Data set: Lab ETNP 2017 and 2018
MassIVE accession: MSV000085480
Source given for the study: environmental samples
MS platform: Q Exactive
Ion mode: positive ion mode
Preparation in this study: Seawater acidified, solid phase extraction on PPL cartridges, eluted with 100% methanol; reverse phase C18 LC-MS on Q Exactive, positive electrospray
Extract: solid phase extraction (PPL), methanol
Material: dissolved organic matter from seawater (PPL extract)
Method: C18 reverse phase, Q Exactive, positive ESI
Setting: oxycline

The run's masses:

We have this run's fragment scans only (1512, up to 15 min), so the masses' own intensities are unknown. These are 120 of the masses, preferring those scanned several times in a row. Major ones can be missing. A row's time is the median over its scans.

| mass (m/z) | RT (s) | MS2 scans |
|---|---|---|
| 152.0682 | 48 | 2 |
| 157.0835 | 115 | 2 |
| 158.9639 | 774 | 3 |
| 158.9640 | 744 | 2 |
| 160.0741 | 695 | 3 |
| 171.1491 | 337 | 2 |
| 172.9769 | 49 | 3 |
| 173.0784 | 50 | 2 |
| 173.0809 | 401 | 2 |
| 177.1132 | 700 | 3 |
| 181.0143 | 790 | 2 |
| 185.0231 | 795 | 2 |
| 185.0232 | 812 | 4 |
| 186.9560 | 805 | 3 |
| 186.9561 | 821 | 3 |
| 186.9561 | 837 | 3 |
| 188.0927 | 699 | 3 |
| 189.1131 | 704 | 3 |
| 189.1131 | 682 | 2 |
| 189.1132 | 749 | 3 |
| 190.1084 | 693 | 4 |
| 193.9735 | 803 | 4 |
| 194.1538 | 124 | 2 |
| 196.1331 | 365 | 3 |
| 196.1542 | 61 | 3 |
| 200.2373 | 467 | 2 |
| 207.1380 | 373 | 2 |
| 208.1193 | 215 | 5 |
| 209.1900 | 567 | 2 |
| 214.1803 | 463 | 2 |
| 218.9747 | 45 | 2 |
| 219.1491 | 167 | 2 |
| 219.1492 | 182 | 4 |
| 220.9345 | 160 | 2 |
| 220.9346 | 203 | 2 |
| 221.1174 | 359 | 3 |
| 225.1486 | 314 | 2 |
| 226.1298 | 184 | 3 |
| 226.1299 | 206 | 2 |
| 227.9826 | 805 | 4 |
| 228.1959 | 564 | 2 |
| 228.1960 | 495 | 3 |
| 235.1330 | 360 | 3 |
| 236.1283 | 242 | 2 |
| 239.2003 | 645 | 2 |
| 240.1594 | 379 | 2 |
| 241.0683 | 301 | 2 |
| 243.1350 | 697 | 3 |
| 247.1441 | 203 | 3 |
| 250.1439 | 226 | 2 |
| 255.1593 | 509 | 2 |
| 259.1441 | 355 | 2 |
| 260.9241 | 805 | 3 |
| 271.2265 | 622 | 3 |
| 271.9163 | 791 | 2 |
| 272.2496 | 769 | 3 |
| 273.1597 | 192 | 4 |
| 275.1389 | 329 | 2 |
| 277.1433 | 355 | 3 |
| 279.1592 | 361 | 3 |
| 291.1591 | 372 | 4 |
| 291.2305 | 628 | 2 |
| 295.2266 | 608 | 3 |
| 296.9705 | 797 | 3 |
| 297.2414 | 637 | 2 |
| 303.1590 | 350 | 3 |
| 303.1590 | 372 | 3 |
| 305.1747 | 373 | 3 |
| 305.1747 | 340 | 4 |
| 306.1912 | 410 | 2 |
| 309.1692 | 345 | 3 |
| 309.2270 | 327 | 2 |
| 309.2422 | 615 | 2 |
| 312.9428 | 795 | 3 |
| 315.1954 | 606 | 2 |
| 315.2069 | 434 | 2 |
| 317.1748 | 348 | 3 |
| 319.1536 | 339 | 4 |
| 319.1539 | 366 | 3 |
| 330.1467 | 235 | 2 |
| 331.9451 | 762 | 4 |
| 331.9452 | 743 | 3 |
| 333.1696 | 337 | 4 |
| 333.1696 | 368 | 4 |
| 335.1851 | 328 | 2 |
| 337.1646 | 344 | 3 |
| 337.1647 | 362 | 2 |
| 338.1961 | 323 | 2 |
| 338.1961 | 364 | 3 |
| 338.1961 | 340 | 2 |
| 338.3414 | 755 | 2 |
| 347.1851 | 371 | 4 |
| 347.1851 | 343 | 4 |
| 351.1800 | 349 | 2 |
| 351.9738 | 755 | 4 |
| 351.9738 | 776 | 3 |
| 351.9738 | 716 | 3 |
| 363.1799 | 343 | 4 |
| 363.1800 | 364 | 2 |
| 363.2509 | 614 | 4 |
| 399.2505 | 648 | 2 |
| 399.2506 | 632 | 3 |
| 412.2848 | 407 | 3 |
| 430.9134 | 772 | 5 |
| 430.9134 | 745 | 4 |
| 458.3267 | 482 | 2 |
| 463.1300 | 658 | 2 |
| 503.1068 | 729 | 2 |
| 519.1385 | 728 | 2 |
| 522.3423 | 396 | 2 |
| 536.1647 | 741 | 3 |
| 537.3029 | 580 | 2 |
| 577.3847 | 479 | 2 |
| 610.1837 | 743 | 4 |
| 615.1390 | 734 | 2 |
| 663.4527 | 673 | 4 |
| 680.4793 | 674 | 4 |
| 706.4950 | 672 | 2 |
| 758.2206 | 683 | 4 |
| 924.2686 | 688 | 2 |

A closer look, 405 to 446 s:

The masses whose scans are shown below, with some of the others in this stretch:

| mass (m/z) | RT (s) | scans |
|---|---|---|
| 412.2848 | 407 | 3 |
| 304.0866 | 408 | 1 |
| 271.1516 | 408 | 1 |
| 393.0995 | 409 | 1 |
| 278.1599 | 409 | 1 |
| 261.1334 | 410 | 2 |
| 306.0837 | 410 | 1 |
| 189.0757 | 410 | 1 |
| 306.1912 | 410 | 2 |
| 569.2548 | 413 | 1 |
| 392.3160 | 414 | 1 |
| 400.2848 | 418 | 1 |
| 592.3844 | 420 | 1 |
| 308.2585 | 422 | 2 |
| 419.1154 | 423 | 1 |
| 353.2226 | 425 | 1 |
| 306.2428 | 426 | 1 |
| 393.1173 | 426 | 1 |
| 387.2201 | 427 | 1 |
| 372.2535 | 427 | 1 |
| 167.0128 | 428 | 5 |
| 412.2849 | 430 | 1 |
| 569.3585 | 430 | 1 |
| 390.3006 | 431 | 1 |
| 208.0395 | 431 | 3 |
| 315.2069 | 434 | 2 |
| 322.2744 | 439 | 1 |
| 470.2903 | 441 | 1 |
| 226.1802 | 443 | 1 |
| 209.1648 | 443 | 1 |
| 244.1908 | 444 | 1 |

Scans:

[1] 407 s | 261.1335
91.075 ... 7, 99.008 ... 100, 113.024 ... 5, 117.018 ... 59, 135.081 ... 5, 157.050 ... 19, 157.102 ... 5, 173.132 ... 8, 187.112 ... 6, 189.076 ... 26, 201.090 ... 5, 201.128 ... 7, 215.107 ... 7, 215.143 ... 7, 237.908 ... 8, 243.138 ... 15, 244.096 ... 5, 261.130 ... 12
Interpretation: C12H21O6+; most likely C12H20O6 as [M+H]+. No structure assigned.
Fragment ions:
m/z 189.076 C8H13O5+
m/z 157.050 C7H9O4+
m/z 135.081 C9H11O+
m/z 117.018 C4H5O4+
m/z 113.024 C5H5O3+
m/z 99.008 C4H3O3+
m/z 91.075 C4H11O2+

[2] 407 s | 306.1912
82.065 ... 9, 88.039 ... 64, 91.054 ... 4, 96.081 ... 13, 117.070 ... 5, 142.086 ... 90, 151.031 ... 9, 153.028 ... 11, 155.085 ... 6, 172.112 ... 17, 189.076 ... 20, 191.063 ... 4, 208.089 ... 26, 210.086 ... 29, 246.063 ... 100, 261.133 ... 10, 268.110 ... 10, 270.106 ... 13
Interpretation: Tentative composition C14H28NO6+. A better scan would help confirm this.
Fragment ions:
m/z 261.133 C12H21O6+
m/z 189.076 C8H13O5+
m/z 172.112 C12H14N+
m/z 155.085 C12H11+
m/z 142.086 C7H12NO2+
m/z 117.070 C9H9+
m/z 96.081 C6H10N+
m/z 91.054 C7H7+
m/z 88.039 C3H6NO2+
m/z 82.065 C5H8N+

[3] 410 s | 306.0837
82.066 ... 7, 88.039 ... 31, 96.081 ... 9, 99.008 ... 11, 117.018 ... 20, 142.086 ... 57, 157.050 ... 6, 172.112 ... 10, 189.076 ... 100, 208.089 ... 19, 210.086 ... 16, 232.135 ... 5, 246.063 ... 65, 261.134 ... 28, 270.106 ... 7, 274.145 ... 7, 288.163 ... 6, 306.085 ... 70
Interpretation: Tentative composition C14H20Cl2NO2+. What was isolated is the M+2 isotope of that ion.

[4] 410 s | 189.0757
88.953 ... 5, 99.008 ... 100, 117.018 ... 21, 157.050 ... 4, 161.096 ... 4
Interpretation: C8H13O5+; most likely C8H12O5 as [M+H]+. No structure assigned.
Fragment ions:
m/z 157.050 C7H9O4+
m/z 117.018 C4H5O4+
m/z 99.008 C4H3O3+

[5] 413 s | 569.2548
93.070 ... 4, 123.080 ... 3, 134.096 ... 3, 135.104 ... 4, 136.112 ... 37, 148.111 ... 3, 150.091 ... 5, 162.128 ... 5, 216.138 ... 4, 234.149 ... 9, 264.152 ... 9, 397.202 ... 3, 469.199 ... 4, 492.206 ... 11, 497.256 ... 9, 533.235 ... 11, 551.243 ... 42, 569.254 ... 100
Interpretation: Tentative composition C36H33N4O3+.
Fragment ions:
m/z 569.254 precursor
m/z 551.243 C36H31N4O2+
m/z 533.235 C36H29N4O+
m/z 492.206 C34H26N3O+
m/z 397.202 C25H25N4O+
m/z 264.152 C19H20O+•
m/z 234.149 C14H20NO2+
m/z 216.138 C14H18NO+
m/z 162.128 C11H16N+
m/z 150.091 C9H12NO+
m/z 148.111 C10H14N+
m/z 136.112 C9H14N+
m/z 134.096 C9H12N+
m/z 123.080 C8H11O+
m/z 93.070 C7H9+

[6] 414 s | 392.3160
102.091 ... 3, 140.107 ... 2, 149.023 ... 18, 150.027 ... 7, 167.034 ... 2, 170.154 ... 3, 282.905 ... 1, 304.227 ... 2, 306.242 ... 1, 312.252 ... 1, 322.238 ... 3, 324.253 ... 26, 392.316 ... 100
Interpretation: Tentative composition C24H42NO3+.
Fragment ions:
m/z 392.316 precursor
m/z 324.253 C19H34NO3+
m/z 322.238 C19H32NO3+
m/z 312.252 C18H34NO3+
m/z 306.242 C19H32NO2+
m/z 304.227 C19H30NO2+
m/z 170.154 C10H20NO+
m/z 149.023 C8H5O3+
m/z 140.107 C8H14NO+
m/z 102.091 C5H12NO+

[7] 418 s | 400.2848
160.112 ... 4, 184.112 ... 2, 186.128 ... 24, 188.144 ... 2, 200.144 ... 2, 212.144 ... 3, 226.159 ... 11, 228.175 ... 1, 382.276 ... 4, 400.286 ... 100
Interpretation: Tentative composition C25H38NO3+.
Fragment ions:
m/z 400.286 precursor
m/z 382.276 C25H36NO2+
m/z 228.175 C16H22N+
m/z 226.159 C16H20N+
m/z 212.144 C15H18N+
m/z 200.144 C14H18N+
m/z 188.144 C13H18N+
m/z 186.128 C13H16N+
m/z 184.112 C13H14N+
m/z 160.112 C11H14N+

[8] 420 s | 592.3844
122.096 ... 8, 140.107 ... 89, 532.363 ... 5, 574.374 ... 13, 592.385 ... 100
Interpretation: The ion is C33H54NO8+.
Fragment ions:
m/z 592.385 precursor
m/z 574.374 C33H52NO7+
m/z 532.363 C31H50NO6+
m/z 140.107 C8H14NO+
m/z 122.096 C8H12N+

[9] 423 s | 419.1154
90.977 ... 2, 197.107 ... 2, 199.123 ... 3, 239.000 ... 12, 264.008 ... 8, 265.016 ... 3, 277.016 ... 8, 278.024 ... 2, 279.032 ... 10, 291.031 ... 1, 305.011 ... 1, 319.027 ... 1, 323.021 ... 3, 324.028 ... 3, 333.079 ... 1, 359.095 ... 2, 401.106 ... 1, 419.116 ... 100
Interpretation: Precursor loses H2O to 401.106, C2H4O2 to 359.095. Ranked ion formulas (unconfirmed): C24H20ClN2O3+ 0.35; C13H27N2O9S2+ 0.10. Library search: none.

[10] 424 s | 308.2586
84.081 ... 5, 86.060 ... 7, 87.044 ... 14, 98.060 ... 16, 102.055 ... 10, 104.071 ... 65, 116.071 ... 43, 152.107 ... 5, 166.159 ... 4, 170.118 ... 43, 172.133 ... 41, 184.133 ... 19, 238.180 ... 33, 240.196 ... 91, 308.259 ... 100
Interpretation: The ion is C19H34NO2+.
Fragment ions:
m/z 308.259 precursor
m/z 240.196 C14H26NO2+
m/z 238.180 C14H24NO2+
m/z 184.133 C10H18NO2+
m/z 172.133 C9H18NO2+
m/z 170.118 C9H16NO2+
m/z 166.159 C11H20N+
m/z 152.107 C9H14NO+
m/z 116.071 C5H10NO2+
m/z 104.071 C4H10NO2+
m/z 102.055 C4H8NO2+
m/z 98.060 C5H8NO+
m/z 87.044 C4H7O2+
m/z 86.060 C4H8NO+
m/z 84.081 C5H10N+

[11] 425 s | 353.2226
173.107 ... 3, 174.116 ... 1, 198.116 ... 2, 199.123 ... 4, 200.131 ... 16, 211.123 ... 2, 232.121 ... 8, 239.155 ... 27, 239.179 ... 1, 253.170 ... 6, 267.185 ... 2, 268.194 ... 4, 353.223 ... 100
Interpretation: The ion is C22H29N2O2+.
Fragment ions:
m/z 353.223 precursor
m/z 268.194 C18H24N2+•
m/z 267.185 C18H23N2+
m/z 253.170 C17H21N2+
m/z 239.179 C18H23+
m/z 239.155 C16H19N2+
m/z 232.121 C13H16N2O2+•
m/z 211.123 C14H15N2+
m/z 200.131 C13H16N2+•
m/z 199.123 C13H15N2+
m/z 173.107 C11H13N2+

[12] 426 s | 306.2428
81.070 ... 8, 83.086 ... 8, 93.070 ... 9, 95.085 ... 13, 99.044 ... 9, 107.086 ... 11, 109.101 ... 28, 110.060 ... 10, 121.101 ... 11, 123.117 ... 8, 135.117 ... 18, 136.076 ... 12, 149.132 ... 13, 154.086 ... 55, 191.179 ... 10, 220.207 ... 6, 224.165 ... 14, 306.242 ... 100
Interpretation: The ion is C19H32NO2+.
Fragment ions:
m/z 306.242 precursor
m/z 224.165 C13H22NO2+
m/z 220.207 C15H26N+
m/z 191.179 C14H23+
m/z 154.086 C8H12NO2+
m/z 149.132 C11H17+
m/z 136.076 C8H10NO+
m/z 135.117 C10H15+
m/z 123.117 C9H15+
m/z 121.101 C9H13+
m/z 110.060 C6H8NO+
m/z 109.101 C8H13+
m/z 107.086 C8H11+
m/z 99.044 C5H7O2+
m/z 95.085 C7H11+
m/z 93.070 C7H9+
m/z 83.086 C6H11+
m/z 81.070 C6H9+

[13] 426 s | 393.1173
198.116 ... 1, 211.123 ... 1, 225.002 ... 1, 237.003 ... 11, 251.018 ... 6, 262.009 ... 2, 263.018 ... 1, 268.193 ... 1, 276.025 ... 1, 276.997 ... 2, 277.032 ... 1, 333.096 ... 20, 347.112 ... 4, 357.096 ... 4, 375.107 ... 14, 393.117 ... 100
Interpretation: Precursor loses H2O to 375.107, 2 H2O to 357.096, CH2O2 to 347.112, C2H4O2 to 333.096. Ranked ion formulas (unconfirmed): C19H26BrN2O2+ 0.26. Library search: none.

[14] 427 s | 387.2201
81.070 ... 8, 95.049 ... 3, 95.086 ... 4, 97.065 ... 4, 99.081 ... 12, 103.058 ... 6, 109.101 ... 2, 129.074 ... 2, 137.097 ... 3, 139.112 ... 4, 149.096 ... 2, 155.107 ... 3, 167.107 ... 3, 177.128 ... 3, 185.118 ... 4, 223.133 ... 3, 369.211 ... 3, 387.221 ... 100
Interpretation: Precursor loses H2O to 369.211. Ranked ion formulas (unconfirmed): C20H35O5S+ 0.90. Assuming C20H35O5S+: fragments: 369.211 C20H33O4S+, 223.133 C13H19O3+, 185.118 C10H17O3+, 177.128 C12H17O+, 167.107 C10H15O2+, 155.107 C9H15O2+, 149.096 C10H13O+, 139.112 C9H15O+, 137.097 C9H13O+, 129.074 C7H13S+, 109.101 C8H13+, 103.058 C5H11S+, 99.081 C6H11O+, 97.065 C6H9O+, 95.086 C7H11+, 95.049 C6H7O+, 81.070 C6H9+. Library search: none.

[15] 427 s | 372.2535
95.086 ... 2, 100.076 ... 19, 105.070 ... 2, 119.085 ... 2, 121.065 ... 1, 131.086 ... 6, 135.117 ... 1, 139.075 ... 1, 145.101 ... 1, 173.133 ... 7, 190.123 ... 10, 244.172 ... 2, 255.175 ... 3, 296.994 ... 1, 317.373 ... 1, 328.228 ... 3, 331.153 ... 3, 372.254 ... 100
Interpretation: The ion is C23H34NO3+.
Fragment ions:
m/z 372.254 precursor
m/z 328.228 C21H30NO2+
m/z 255.175 C18H23O+
m/z 190.123 C12H16NO+
m/z 173.133 C13H17+
m/z 145.101 C11H13+
m/z 139.075 C8H11O2+
m/z 135.117 C10H15+
m/z 131.086 C10H11+
m/z 121.065 C8H9O+
m/z 119.085 C9H11+
m/z 105.070 C8H9+
m/z 100.076 C5H10NO+
m/z 95.086 C7H11+

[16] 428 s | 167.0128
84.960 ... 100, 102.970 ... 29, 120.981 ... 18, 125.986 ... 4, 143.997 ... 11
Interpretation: Likely inorganic or metal-containing ion.

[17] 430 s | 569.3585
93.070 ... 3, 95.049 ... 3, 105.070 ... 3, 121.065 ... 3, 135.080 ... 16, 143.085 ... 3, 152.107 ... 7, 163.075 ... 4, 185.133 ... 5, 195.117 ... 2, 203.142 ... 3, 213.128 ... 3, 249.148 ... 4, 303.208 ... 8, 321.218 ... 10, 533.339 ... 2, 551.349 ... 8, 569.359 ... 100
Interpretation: The ion is C33H49N2O6+.
Fragment ions:
m/z 569.359 precursor
m/z 551.349 C33H47N2O5+
m/z 533.339 C33H45N2O4+
m/z 321.218 C18H29N2O3+
m/z 303.208 C18H27N2O2+
m/z 249.148 C15H21O3+
m/z 213.128 C15H17O+
m/z 203.142 C14H19O+
m/z 195.117 C15H15+
m/z 185.133 C14H17+
m/z 163.075 C10H11O2+
m/z 152.107 C9H14NO+
m/z 143.085 C11H11+
m/z 135.080 C9H11O+
m/z 121.065 C8H9O+
m/z 105.070 C8H9+
m/z 95.049 C6H7O+
m/z 93.070 C7H9+

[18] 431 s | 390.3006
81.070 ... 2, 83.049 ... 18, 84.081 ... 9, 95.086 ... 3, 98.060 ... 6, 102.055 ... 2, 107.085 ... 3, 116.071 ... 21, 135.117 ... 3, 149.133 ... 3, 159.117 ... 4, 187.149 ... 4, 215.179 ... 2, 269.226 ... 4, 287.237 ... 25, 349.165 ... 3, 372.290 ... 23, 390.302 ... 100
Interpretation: The ion is C24H40NO3+.
Fragment ions:
m/z 390.302 precursor
m/z 372.290 C24H38NO2+
m/z 287.237 C20H31O+
m/z 269.226 C20H29+
m/z 215.179 C16H23+
m/z 159.117 C12H15+
m/z 149.133 C11H17+
m/z 135.117 C10H15+
m/z 116.071 C5H10NO2+
m/z 107.085 C8H11+
m/z 102.055 C4H8NO2+
m/z 98.060 C5H8NO+
m/z 95.086 C7H11+
m/z 84.081 C5H10N+
m/z 83.049 C5H7O+
m/z 81.070 C6H9+

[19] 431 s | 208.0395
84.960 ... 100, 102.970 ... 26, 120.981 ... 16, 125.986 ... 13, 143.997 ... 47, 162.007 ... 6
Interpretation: Likely calcium adduct ion: CaC7H10N3O2+.

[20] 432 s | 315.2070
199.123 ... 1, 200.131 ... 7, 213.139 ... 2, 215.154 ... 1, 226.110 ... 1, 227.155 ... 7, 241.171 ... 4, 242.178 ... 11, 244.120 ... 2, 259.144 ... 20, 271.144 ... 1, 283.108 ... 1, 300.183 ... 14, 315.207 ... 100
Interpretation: The ion is C19H27N2O2+.
Fragment ions:
m/z 315.207 precursor
m/z 300.183 C18H24N2O2+•
m/z 271.144 C16H19N2O2+
m/z 259.144 C15H19N2O2+
m/z 244.120 C14H16N2O2+•
m/z 242.178 C16H22N2+•
m/z 241.171 C16H21N2+
m/z 227.155 C15H19N2+
m/z 215.154 C14H19N2+
m/z 213.139 C14H17N2+
m/z 200.131 C13H16N2+•
m/z 199.123 C13H15N2+

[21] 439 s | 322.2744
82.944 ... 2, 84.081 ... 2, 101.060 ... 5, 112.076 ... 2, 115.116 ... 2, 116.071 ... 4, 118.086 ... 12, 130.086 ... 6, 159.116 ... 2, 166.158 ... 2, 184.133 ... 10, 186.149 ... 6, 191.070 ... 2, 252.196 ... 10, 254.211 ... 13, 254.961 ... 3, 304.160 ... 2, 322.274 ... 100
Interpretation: C20H36NO2+; most likely C20H35NO2 as [M+H]+. No structure assigned.
Fragment ions:
m/z 322.274 precursor
m/z 254.211 C15H28NO2+
m/z 252.196 C15H26NO2+
m/z 186.149 C10H20NO2+
m/z 184.133 C10H18NO2+
m/z 166.158 C11H20N+
m/z 159.116 C12H15+
m/z 130.086 C6H12NO2+
m/z 118.086 C5H12NO2+
m/z 116.071 C5H10NO2+
m/z 112.076 C6H10NO+
m/z 101.060 C5H9O2+
m/z 84.081 C5H10N+

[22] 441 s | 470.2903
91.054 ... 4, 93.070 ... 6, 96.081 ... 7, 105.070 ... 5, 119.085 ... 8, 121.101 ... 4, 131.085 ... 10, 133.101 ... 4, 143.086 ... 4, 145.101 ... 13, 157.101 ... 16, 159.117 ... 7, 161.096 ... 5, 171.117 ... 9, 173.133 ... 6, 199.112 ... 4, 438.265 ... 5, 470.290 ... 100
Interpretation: The ion is C28H40NO5+.
Fragment ions:
m/z 470.290 precursor
m/z 438.265 C27H36NO4+
m/z 199.112 C14H15O+
m/z 173.133 C13H17+
m/z 171.117 C13H15+
m/z 161.096 C11H13O+
m/z 159.117 C12H15+
m/z 157.101 C12H13+
m/z 145.101 C11H13+
m/z 143.086 C11H11+
m/z 133.101 C10H13+
m/z 131.085 C10H11+
m/z 121.101 C9H13+
m/z 119.085 C9H11+
m/z 105.070 C8H9+
m/z 96.081 C6H10N+
m/z 93.070 C7H9+
m/z 91.054 C7H7+

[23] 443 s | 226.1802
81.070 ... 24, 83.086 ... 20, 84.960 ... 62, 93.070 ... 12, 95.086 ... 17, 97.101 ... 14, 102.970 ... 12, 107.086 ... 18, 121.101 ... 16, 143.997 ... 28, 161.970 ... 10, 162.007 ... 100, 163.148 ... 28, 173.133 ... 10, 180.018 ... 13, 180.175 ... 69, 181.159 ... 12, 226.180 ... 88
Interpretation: Tentative composition C13H24NO2+.
Fragment ions:
m/z 226.180 precursor
m/z 181.159 C12H21O+
m/z 180.175 C12H22N+
m/z 173.133 C13H17+
m/z 163.148 C12H19+
m/z 121.101 C9H13+
m/z 107.086 C8H11+
m/z 97.101 C7H13+
m/z 95.086 C7H11+
m/z 93.070 C7H9+
m/z 83.086 C6H11+
m/z 81.070 C6H9+

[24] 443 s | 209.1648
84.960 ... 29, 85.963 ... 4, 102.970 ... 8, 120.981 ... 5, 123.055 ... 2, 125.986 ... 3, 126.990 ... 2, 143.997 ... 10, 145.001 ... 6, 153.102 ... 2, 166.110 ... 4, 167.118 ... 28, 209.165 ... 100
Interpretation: C12H21N2O+; most likely C12H20N2O as [M+H]+. No structure assigned.

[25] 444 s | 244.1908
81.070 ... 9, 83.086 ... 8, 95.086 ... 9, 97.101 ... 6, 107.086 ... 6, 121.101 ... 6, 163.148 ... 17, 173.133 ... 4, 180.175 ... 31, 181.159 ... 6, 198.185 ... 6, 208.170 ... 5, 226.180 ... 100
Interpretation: C13H26NO3+; most likely C13H25NO3 as [M+H]+. No structure assigned. Class: Fatty Acyls.
Fragment ions:
m/z 226.180 C13H24NO2+
m/z 208.170 C13H22NO+
m/z 198.185 C12H24NO+
m/z 181.159 C12H21O+
m/z 180.175 C12H22N+
m/z 173.133 C13H17+
m/z 163.148 C12H19+
m/z 121.101 C9H13+
m/z 107.086 C8H11+
m/z 97.101 C7H13+
m/z 95.086 C7H11+
m/z 83.086 C6H11+
m/z 81.070 C6H9+
Structure candidates for C13H25NO3 [M+H]+, most likely first:
13-amino-13-oxotridecanoic acid, NC(=O)CCCCCCCCCCCC(=O)O (in silico): 21%
other: 79%

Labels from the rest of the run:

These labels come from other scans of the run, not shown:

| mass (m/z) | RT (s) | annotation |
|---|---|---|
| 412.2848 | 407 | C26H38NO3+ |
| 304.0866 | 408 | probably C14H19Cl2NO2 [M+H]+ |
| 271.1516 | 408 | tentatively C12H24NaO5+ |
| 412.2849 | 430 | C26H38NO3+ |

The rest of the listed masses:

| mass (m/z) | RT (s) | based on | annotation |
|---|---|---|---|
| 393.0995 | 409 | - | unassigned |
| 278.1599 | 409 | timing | probably [M+NH4]+ of the molecule that gives 261.1334 (C12H20O6) |
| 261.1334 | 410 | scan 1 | probably C12H20O6 [M+H]+ |
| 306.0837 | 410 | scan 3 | perhaps an isotope peak of C14H20Cl2NO2+ |
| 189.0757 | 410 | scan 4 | probably C8H12O5 [M+H]+ |
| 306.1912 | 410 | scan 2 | tentatively C14H28NO6+ |
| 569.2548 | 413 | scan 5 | tentatively C36H33N4O3+ |
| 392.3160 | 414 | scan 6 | tentatively C24H42NO3+ |
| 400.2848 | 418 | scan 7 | tentatively C25H38NO3+ |
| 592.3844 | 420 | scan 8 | C33H54NO8+ |
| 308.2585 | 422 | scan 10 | C19H34NO2+ |
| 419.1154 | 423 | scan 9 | unassigned |
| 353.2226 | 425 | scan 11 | C22H29N2O2+ |
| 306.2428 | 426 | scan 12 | C19H32NO2+ |
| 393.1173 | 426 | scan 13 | unassigned |
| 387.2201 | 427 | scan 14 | unassigned |
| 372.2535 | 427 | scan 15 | C23H34NO3+ |
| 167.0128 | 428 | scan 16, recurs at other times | probably an inorganic or metal-containing ion (perhaps background, or a peak's tail) |
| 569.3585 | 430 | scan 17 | C33H49N2O6+ |
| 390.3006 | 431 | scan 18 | C24H40NO3+ |
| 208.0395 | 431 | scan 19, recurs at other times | probably a calcium adduct ion (perhaps background, or a peak's tail) |
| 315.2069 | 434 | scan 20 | C19H27N2O2+ |
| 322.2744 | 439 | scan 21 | probably C20H35NO2 [M+H]+ |
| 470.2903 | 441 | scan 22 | C28H40NO5+ |
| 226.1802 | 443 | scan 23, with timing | probably [M+H-H2O]+ of the molecule that gives 244.1908 (C13H25NO3) |
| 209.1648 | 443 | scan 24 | probably C12H20N2O [M+H]+ |
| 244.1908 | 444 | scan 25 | probably C13H25NO3 [M+H]+ |

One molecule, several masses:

- At 410 s, 2 masses probably come from one molecule, C12H20O6: 261.1334 [M+H]+ and 278.1599 [M+NH4]+.
- At 444 s, 2 masses probably come from one molecule, C13H25NO3: 244.1908 [M+H]+ and 226.1802 [M+H-H2O]+.